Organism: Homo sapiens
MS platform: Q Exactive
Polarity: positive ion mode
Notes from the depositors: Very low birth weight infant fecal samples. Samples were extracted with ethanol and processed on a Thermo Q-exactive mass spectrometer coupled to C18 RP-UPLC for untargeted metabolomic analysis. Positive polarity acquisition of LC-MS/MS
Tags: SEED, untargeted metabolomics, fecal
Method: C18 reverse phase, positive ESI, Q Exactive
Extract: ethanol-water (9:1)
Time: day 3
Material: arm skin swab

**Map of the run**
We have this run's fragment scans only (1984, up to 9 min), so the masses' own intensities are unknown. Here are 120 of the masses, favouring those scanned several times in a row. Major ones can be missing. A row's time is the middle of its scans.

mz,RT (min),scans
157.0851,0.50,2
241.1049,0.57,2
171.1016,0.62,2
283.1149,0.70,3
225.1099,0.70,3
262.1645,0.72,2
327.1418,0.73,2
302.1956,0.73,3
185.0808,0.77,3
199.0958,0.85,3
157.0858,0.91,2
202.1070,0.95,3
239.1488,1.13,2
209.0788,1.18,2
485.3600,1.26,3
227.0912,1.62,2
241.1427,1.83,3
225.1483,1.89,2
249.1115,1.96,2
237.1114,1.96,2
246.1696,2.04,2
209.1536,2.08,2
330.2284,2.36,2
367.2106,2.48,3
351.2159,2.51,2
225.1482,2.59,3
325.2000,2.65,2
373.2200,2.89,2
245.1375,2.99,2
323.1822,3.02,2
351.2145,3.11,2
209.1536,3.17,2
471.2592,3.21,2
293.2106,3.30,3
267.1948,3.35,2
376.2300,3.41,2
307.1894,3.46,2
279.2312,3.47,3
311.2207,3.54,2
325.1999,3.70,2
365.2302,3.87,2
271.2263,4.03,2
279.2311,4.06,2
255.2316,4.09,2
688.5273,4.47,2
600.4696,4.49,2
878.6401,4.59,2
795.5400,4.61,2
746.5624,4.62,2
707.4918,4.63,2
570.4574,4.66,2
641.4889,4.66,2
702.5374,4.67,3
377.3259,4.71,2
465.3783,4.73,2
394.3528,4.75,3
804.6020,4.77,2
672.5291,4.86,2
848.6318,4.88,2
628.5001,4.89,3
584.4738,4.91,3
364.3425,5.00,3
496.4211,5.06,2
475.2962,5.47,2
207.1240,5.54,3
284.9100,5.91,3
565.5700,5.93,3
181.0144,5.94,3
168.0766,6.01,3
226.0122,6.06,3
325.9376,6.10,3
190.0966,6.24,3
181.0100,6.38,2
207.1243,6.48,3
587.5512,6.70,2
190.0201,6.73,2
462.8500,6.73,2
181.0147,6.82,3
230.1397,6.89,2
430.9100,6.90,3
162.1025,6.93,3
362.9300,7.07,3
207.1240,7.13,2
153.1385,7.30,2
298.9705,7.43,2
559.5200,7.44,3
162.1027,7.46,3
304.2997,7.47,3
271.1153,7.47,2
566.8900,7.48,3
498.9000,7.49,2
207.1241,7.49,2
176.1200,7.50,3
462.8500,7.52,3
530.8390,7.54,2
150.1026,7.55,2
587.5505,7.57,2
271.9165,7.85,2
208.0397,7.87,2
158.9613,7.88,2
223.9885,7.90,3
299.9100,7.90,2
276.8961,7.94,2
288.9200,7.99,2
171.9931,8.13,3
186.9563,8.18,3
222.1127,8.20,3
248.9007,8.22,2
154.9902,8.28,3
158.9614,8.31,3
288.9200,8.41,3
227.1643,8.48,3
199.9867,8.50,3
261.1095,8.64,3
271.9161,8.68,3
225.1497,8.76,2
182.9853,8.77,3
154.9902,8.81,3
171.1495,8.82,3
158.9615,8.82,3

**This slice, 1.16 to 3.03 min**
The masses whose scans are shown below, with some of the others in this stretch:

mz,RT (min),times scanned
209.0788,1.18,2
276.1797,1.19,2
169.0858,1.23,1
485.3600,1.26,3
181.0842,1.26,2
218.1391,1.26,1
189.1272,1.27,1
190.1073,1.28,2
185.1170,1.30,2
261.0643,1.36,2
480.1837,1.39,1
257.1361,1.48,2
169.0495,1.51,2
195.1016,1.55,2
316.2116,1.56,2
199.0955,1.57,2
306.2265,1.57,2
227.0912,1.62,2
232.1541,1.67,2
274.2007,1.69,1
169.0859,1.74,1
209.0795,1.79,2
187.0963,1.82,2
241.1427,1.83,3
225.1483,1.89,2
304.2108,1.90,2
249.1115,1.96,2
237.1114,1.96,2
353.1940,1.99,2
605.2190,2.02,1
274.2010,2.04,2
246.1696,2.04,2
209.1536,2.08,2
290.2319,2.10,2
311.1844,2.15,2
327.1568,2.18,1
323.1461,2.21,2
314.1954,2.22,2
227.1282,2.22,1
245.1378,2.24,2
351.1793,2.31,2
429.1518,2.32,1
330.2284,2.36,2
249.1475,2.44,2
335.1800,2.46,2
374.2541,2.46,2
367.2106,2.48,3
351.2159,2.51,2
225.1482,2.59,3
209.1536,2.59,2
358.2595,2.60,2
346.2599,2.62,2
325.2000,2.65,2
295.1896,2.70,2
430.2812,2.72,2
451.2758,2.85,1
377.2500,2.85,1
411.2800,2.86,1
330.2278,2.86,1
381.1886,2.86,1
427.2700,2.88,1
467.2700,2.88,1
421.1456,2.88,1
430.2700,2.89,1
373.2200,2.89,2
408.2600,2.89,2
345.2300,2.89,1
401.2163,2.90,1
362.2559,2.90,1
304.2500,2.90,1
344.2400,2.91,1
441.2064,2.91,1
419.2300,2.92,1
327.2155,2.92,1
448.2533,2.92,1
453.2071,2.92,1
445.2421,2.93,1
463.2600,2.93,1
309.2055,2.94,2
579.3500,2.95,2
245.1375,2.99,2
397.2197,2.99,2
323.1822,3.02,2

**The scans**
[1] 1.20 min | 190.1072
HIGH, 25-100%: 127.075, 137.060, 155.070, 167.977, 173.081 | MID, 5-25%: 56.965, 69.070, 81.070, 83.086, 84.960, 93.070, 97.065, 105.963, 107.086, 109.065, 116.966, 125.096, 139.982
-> C8H16NO4+; most likely C8H12O4 as [M+NH4]+. No structure assigned.
Peaks:
69.070 C5H9+
81.070 C6H9+
83.086 C6H11+
93.070 C7H9+
97.065 C6H9O+
109.065 C7H9O+
127.075 C7H11O2+
137.060 C8H9O2+
155.070 C8H11O3+
173.081 C8H13O4+

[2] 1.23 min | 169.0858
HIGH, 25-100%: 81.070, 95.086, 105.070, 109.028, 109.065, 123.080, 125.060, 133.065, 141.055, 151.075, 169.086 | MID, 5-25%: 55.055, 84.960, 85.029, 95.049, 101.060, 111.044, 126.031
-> Ion formula C9H13O3+; adduct and structure open.
Peaks:
55.055 C4H7+
81.070 C6H9+
85.029 C4H5O2+
95.049 C6H7O+
95.086 C7H11+
101.060 C5H9O2+
105.070 C8H9+
109.028 C6H5O2+
109.065 C7H9O+
111.044 C6H7O2+
125.060 C7H9O2+
126.031 C6H6O3+•
133.065 C9H9O+
141.055 C7H9O3+
151.075 C9H11O2+
169.086 C9H13O3+ precursor

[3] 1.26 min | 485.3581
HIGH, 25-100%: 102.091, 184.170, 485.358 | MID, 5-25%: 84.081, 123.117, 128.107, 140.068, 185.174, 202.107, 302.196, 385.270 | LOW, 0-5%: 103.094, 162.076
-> C26H49N2O6+; most likely C26H48N2O6 as [M+H]+. No structure assigned.
Peaks:
84.081 C5H10N+
102.091 C5H12NO+
123.117 C9H15+
128.107 C7H14NO+
184.170 C11H22NO+
202.107 C9H16NO4+
302.196 C15H28NO5+
385.270 C20H37N2O5+
485.358 C26H49N2O6+ precursor
Candidates for C26H48N2O6 [M+H]+, with the chance of each:
CC1(C)CC(OC(=O)CCC(=O)OC2CC(C)(C)N(CCO)C(C)(C)C2)CC(C)(C)N1CCO, p=49%
CCON1C(C)(C)CC(OC(=O)CCC(=O)OC2CC(C)(C)N(OCC)C(C)(C)C2)CC1(C)C, p=5%
not listed, p=46%

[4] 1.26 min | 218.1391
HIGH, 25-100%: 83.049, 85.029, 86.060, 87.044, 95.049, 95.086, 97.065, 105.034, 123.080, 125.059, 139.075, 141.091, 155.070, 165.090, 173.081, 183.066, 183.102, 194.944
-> Ion formula C10H20NO4+; adduct and structure open.
Peaks:
83.049 C5H7O+
85.029 C4H5O2+
87.044 C4H7O2+
95.049 C6H7O+
95.086 C7H11+
97.065 C6H9O+
105.034 C7H5O+
125.059 C7H9O2+
139.075 C8H11O2+
141.091 C8H13O2+
155.070 C8H11O3+
165.090 C10H13O2+
173.081 C8H13O4+
183.102 C10H15O3+

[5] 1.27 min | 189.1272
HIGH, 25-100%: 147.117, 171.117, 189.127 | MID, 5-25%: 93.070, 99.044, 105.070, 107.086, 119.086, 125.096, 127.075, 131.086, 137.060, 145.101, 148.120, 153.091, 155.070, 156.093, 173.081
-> Ion formula C13H17O+; adduct and structure open.
Peaks:
93.070 C7H9+
105.070 C8H9+
107.086 C8H11+
119.086 C9H11+
131.086 C10H11+
145.101 C11H13+
147.117 C11H15+
156.093 C12H12+•
171.117 C13H15+
189.127 C13H17O+ precursor

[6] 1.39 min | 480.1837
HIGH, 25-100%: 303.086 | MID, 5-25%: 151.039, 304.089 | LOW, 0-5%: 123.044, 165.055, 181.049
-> Tentative formulas, best first: C18H30N3O12+, score 0.10.

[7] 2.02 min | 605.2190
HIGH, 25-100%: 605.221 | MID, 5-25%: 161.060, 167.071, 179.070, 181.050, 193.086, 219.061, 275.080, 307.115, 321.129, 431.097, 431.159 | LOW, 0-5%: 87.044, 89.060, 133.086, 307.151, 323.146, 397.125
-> C28H38NaO13+; most likely C28H38O13 as [M+Na]+. No structure assigned.
Peaks:
87.044 C4H7O2+
89.060 C4H9O2+
133.086 C6H13O3+
161.060 C10H9O2+
167.071 C9H11O3+
179.070 C10H11O3+
181.050 C9H9O4+
193.086 C11H13O3+
307.115 C14H20NaO6+
307.151 C15H24NaO5+
321.129 C24H17O+
323.146 C15H24NaO6+
397.125 C20H22NaO7+
431.097 C19H20NaO10+
605.221 C28H38NaO13+ precursor
Candidates for C28H38O13 [M+Na]+, with the chance of each:
Lyoniresinol 9'-glucoside, COc1cc(C2c3c(cc(OC)c(O)c3OC)CC(CO)C2COC2OC(CO)C(O)C(O)C2O)cc(OC)c1O, p=25%
COc1cc(C2c3c(cc(OC)c(O)c3OC)CC(CO)C2C2(OC)OC(CO)C(O)C(O)C2O)cc(OC)c1O, p=9%
Lyoniresinol 9-glucoside, COc1cc(C2c3c(cc(OC)c(O)c3OC)CC(COC3OC(CO)C(O)C(O)C3O)C2CO)cc(OC)c1O, p=4%
not listed, p=62%

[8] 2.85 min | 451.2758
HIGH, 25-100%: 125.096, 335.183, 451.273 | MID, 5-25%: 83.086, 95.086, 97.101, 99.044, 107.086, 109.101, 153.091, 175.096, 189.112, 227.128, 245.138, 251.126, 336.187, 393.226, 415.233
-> Tentative formulas, best first: C19H39N4O8+, score 0.20. By mass alone: 109.101 C8H13+, 107.086 C8H11+, 97.101 C7H13+, 95.086 C7H11+, 83.086 C6H11+.

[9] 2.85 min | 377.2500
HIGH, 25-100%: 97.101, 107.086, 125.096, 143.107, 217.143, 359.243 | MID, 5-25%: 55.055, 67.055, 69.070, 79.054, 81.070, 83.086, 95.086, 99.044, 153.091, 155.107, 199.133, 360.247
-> Best ion formula, uncertain: C19H37O7+.
Peaks:
55.055 C4H7+
67.055 C5H7+
69.070 C5H9+
79.054 C6H7+
81.070 C6H9+
83.086 C6H11+
95.086 C7H11+
97.101 C7H13+
99.044 C5H7O2+
107.086 C8H11+
143.107 C8H15O2+
153.091 C9H13O2+
155.107 C9H15O2+
199.133 C11H19O3+
217.143 C11H21O4+
359.243 C19H35O6+

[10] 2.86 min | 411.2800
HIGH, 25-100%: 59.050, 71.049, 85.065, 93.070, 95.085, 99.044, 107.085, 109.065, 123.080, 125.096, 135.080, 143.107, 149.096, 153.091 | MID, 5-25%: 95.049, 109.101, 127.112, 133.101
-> By mass alone: 133.101 C10H13+, 109.101 C8H13+, 107.085 C8H11+, 95.085 C7H11+, 93.070 C7H9+, 71.049 C4H7O+, 59.050 C3H7O+.

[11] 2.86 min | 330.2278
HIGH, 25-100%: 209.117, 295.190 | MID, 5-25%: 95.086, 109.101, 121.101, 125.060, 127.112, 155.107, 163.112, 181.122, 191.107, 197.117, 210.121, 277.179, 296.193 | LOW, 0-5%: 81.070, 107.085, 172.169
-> C17H32NO5+; most likely C17H28O5 as [M+NH4]+. No structure assigned. Some main peaks are unassigned, so the spectrum may be mixed.

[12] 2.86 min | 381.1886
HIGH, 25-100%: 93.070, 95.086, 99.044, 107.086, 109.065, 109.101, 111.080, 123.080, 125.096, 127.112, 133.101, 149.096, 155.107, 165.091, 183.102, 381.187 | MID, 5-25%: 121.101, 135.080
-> Best ion formula, uncertain: C18H30NaO7+. This ion alone may not settle the call.
Peaks:
93.070 C7H9+
95.086 C7H11+
99.044 C5H7O2+
107.086 C8H11+
109.065 C7H9O+
109.101 C8H13+
111.080 C7H11O+
121.101 C9H13+
127.112 C8H15O+
133.101 C10H13+
135.080 C9H11O+
149.096 C10H13O+
155.107 C9H15O2+
165.091 C10H13O2+
183.102 C10H15O3+
381.187 C18H30NaO7+ precursor

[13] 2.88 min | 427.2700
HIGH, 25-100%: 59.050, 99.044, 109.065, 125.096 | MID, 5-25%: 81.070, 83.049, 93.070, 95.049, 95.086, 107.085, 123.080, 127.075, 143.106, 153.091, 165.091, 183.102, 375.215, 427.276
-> Best ion formula, uncertain: C23H39O7+. A better scan would help confirm this.
Peaks:
59.050 C3H7O+
81.070 C6H9+
83.049 C5H7O+
93.070 C7H9+
95.049 C6H7O+
95.086 C7H11+
99.044 C5H7O2+
107.085 C8H11+
109.065 C7H9O+
127.075 C7H11O2+
143.106 C8H15O2+
153.091 C9H13O2+
165.091 C10H13O2+
183.102 C10H15O3+
375.215 C22H31O5+

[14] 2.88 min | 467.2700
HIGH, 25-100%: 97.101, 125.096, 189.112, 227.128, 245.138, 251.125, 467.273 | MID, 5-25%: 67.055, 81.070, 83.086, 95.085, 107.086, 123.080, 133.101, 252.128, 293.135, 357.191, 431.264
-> By mass alone: 133.101 C10H13+, 107.086 C8H11+, 97.101 C7H13+, 95.085 C7H11+, 83.086 C6H11+, 81.070 C6H9+, 67.055 C5H7+.

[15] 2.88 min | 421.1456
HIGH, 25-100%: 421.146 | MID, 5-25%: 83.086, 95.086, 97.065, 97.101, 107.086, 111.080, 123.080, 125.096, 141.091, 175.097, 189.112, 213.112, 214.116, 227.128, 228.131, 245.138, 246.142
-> C19H26NaO9+; most likely C19H26O9 as [M+Na]+. No structure assigned. This ion alone may not settle the call.
Peaks:
83.086 C6H11+
95.086 C7H11+
97.065 C6H9O+
97.101 C7H13+
107.086 C8H11+
111.080 C7H11O+
141.091 C8H13O2+
175.097 C8H15O4+
189.112 C9H17O4+
213.112 C11H17O4+
227.128 C12H19O4+
245.138 C12H21O5+
421.146 C19H26NaO9+ precursor

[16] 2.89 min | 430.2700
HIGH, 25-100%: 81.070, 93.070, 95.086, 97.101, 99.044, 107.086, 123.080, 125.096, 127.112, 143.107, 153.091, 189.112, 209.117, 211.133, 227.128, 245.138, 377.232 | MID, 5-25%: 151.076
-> Tentative formulas, best first: C24H36N3O4+, score 0.15; C22H41NO5P+, score 0.08. By mass alone: 107.086 C8H11+, 97.101 C7H13+, 95.086 C7H11+, 93.070 C7H9+, 81.070 C6H9+.

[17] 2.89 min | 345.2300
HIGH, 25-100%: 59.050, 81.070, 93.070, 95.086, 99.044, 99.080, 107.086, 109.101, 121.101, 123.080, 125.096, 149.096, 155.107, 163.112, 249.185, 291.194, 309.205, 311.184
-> By mass alone: 121.101 C9H13+, 109.101 C8H13+, 107.086 C8H11+, 95.086 C7H11+, 93.070 C7H9+, 81.070 C6H9+, 59.050 C3H7O+.

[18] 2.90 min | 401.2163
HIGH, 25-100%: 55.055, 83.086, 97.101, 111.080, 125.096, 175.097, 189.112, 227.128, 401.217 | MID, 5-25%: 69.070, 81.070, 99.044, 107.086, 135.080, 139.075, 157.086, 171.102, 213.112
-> Best ion formula, uncertain: C20H33O8+.
Peaks:
55.055 C4H7+
69.070 C5H9+
81.070 C6H9+
83.086 C6H11+
97.101 C7H13+
99.044 C5H7O2+
107.086 C8H11+
111.080 C7H11O+
135.080 C9H11O+
139.075 C8H11O2+
157.086 C8H13O3+
171.102 C9H15O3+
175.097 C8H15O4+
189.112 C9H17O4+
213.112 C11H17O4+
227.128 C12H19O4+
401.217 C20H33O8+ precursor

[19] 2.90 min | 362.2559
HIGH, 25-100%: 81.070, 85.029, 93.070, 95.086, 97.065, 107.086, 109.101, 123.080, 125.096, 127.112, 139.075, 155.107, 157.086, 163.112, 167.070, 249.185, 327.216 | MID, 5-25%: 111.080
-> C18H36NO6+; most likely C18H32O6 as [M+NH4]+. No structure assigned.
Peaks:
81.070 C6H9+
85.029 C4H5O2+
93.070 C7H9+
95.086 C7H11+
97.065 C6H9O+
107.086 C8H11+
109.101 C8H13+
111.080 C7H11O+
127.112 C8H15O+
139.075 C8H11O2+
155.107 C9H15O2+
157.086 C8H13O3+
163.112 C11H15O+
167.070 C9H11O3+
249.185 C16H25O2+
327.216 C18H31O5+

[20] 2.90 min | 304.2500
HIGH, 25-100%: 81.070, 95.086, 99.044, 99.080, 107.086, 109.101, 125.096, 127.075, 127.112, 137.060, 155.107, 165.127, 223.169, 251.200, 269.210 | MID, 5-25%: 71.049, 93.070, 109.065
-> C16H34NO4+; most likely C16H30O4 as [M+NH4]+. No structure assigned.
Peaks:
71.049 C4H7O+
81.070 C6H9+
93.070 C7H9+
95.086 C7H11+
99.044 C5H7O2+
99.080 C6H11O+
107.086 C8H11+
109.065 C7H9O+
109.101 C8H13+
127.075 C7H11O2+
127.112 C8H15O+
137.060 C8H9O2+
155.107 C9H15O2+
165.127 C11H17O+
223.169 C14H23O2+
251.200 C16H27O2+
269.210 C16H29O3+

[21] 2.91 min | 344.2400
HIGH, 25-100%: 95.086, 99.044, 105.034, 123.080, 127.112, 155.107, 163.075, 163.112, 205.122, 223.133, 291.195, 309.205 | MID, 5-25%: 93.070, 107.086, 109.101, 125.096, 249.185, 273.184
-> By mass alone: 109.101 C8H13+, 107.086 C8H11+, 95.086 C7H11+, 93.070 C7H9+.

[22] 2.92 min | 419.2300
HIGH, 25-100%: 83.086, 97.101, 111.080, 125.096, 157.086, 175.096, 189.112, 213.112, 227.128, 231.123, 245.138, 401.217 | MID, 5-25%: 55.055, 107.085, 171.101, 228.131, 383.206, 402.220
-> Best ion formula, uncertain: C20H35O9+.
Peaks:
55.055 C4H7+
83.086 C6H11+
97.101 C7H13+
107.085 C8H11+
111.080 C7H11O+
157.086 C8H13O3+
171.101 C9H15O3+
175.096 C8H15O4+
189.112 C9H17O4+
213.112 C11H17O4+
227.128 C12H19O4+
231.123 C11H19O5+
245.138 C12H21O5+
383.206 C20H31O7+
401.217 C20H33O8+

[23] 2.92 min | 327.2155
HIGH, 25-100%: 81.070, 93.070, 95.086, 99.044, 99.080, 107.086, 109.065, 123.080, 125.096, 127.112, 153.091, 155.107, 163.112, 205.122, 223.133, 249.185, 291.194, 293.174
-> Ion formula C18H31O5+; adduct and structure open.
Peaks:
81.070 C6H9+
93.070 C7H9+
95.086 C7H11+
99.044 C5H7O2+
99.080 C6H11O+
107.086 C8H11+
109.065 C7H9O+
127.112 C8H15O+
153.091 C9H13O2+
155.107 C9H15O2+
163.112 C11H15O+
223.133 C13H19O3+
249.185 C16H25O2+
291.194 C18H27O3+
293.174 C17H25O4+

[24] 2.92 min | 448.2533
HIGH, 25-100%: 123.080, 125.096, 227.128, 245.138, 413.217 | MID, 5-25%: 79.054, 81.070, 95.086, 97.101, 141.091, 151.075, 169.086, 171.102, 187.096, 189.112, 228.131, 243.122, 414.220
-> Best ion formula, uncertain: C21H38NO9+.
Peaks:
79.054 C6H7+
81.070 C6H9+
95.086 C7H11+
97.101 C7H13+
141.091 C8H13O2+
151.075 C9H11O2+
169.086 C9H13O3+
171.102 C9H15O3+
187.096 C9H15O4+
189.112 C9H17O4+
227.128 C12H19O4+
243.122 C12H19O5+
245.138 C12H21O5+
413.217 C21H33O8+

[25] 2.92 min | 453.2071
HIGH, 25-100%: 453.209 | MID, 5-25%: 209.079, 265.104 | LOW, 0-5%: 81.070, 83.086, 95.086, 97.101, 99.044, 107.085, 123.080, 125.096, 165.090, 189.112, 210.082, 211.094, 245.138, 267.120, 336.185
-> C21H34NaO9+; most likely C21H34O9 as [M+Na]+. No structure assigned.
Peaks:
81.070 C6H9+
95.086 C7H11+
97.101 C7H13+
99.044 C5H7O2+
107.085 C8H11+
165.090 C10H13O2+
189.112 C9H17O4+
209.079 C9H14NaO4+
211.094 C9H16NaO4+
245.138 C12H21O5+
265.104 C12H18NaO5+
267.120 C12H20NaO5+
453.209 C21H34NaO9+ precursor

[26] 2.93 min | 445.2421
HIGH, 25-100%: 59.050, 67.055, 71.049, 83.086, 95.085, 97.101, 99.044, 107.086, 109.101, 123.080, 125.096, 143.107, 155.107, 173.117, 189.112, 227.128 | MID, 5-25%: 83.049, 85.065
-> Best ion formula, uncertain: C22H37O9+.
Peaks:
59.050 C3H7O+
67.055 C5H7+
71.049 C4H7O+
83.049 C5H7O+
83.086 C6H11+
85.065 C5H9O+
95.085 C7H11+
97.101 C7H13+
99.044 C5H7O2+
107.086 C8H11+
109.101 C8H13+
143.107 C8H15O2+
155.107 C9H15O2+
173.117 C9H17O3+
189.112 C9H17O4+
227.128 C12H19O4+

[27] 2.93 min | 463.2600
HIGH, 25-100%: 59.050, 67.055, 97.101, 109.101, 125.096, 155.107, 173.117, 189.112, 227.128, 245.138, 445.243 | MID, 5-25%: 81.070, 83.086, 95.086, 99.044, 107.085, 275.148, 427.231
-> By mass alone: 109.101 C8H13+, 107.085 C8H11+, 97.101 C7H13+, 95.086 C7H11+, 83.086 C6H11+, 81.070 C6H9+, 67.055 C5H7+, 59.050 C3H7O+.

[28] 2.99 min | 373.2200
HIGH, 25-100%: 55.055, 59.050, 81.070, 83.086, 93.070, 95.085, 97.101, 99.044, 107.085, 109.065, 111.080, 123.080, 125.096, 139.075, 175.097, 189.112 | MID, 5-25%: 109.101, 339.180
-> C19H33O7+; most likely C19H32O7 as [M+H]+. No structure assigned.
Peaks:
55.055 C4H7+
59.050 C3H7O+
81.070 C6H9+
83.086 C6H11+
93.070 C7H9+
95.085 C7H11+
97.101 C7H13+
99.044 C5H7O2+
107.085 C8H11+
109.065 C7H9O+
109.101 C8H13+
111.080 C7H11O+
139.075 C8H11O2+
175.097 C8H15O4+
189.112 C9H17O4+
339.180 C18H27O6+

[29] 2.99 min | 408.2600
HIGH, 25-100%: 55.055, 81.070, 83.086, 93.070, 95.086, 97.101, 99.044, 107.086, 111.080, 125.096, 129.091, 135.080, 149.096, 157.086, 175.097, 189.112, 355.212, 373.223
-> C19H38NO8+; most likely C19H34O8 as [M+NH4]+. No structure assigned. A better scan would help confirm this.
Peaks:
55.055 C4H7+
81.070 C6H9+
83.086 C6H11+
93.070 C7H9+
95.086 C7H11+
97.101 C7H13+
99.044 C5H7O2+
107.086 C8H11+
111.080 C7H11O+
129.091 C7H13O2+
135.080 C9H11O+
149.096 C10H13O+
157.086 C8H13O3+
175.097 C8H15O4+
189.112 C9H17O4+
355.212 C19H31O6+
373.223 C19H33O7+

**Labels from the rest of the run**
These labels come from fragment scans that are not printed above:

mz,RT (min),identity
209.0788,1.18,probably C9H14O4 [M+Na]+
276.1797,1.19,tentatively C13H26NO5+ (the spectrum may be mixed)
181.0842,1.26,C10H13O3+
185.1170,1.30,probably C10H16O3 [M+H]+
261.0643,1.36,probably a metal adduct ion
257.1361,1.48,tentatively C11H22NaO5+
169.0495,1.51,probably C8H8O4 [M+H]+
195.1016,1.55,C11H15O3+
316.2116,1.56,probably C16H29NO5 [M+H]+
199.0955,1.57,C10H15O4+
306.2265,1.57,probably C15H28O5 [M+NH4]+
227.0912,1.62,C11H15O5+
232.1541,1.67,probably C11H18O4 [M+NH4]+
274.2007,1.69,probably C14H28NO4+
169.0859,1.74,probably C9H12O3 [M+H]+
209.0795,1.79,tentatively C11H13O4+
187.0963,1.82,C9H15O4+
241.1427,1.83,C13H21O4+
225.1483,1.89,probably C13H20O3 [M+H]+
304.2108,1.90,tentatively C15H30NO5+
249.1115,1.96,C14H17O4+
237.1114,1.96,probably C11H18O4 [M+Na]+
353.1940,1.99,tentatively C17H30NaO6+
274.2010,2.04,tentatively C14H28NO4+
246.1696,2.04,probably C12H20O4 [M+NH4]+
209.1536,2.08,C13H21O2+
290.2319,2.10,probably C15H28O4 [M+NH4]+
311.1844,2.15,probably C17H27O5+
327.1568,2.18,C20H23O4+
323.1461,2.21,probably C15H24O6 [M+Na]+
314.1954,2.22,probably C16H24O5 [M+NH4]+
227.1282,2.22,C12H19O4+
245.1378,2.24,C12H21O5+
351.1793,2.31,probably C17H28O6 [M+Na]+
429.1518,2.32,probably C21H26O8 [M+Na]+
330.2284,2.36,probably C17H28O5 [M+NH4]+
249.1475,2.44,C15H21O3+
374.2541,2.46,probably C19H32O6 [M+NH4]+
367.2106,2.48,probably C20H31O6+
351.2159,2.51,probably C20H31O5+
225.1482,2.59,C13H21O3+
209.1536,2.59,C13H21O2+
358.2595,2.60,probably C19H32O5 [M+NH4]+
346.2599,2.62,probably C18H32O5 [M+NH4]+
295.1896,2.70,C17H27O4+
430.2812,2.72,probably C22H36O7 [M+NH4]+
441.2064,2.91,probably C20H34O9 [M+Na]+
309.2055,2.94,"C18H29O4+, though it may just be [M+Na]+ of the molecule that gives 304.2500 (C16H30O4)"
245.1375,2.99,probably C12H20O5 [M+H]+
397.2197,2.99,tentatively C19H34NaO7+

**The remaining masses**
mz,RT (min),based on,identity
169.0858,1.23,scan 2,C9H13O3+
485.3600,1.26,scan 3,probably C26H48N2O6 [M+H]+
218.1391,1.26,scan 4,C10H20NO4+
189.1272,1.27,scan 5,C13H17O+
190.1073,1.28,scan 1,probably C8H12O4 [M+NH4]+
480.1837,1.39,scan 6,unassigned
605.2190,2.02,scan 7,probably C28H38O13 [M+Na]+
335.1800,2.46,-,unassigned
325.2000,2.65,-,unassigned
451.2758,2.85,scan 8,unassigned
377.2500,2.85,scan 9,tentatively C19H37O7+
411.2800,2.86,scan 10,unassigned
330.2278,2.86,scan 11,probably C17H28O5 [M+NH4]+ (the spectrum may be mixed)
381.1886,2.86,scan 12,tentatively C18H30NaO7+
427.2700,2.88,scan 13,tentatively C23H39O7+
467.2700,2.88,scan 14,unassigned
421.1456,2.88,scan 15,probably C19H26O9 [M+Na]+
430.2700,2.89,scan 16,unassigned
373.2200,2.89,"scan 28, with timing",probably [M+H-H2O]+ of the molecule that gives 408.2600 (C19H34O8)
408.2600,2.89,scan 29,probably C19H34O8 [M+NH4]+
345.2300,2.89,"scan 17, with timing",probably [M+H]+ of the molecule that gives 362.2559 (C18H32O6)
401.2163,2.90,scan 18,tentatively C20H33O8+
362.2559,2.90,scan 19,probably C18H32O6 [M+NH4]+
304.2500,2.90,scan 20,probably C16H30O4 [M+NH4]+
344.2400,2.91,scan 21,unassigned
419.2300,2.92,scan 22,tentatively C20H35O9+
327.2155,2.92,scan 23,C18H31O5+
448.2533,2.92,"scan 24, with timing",probably [M+NH4]+ of the molecule that gives 453.2071 (C21H34O9)
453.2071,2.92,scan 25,probably C21H34O9 [M+Na]+
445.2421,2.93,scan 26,tentatively C22H37O9+
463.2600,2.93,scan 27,unassigned
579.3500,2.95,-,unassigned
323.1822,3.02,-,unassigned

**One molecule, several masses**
- At 2.89 min, 2 masses probably come from one molecule, C19H34O8: 408.2600 [M+NH4]+ and 373.2200 [M+H-H2O]+.
- At 2.90 min, 2 masses probably come from one molecule, C18H32O6: 362.2559 [M+NH4]+ and 345.2300 [M+H]+.
- At 2.92 min, 2 masses probably come from one molecule, C21H34O9: 453.2071 [M+Na]+ and 448.2533 [M+NH4]+.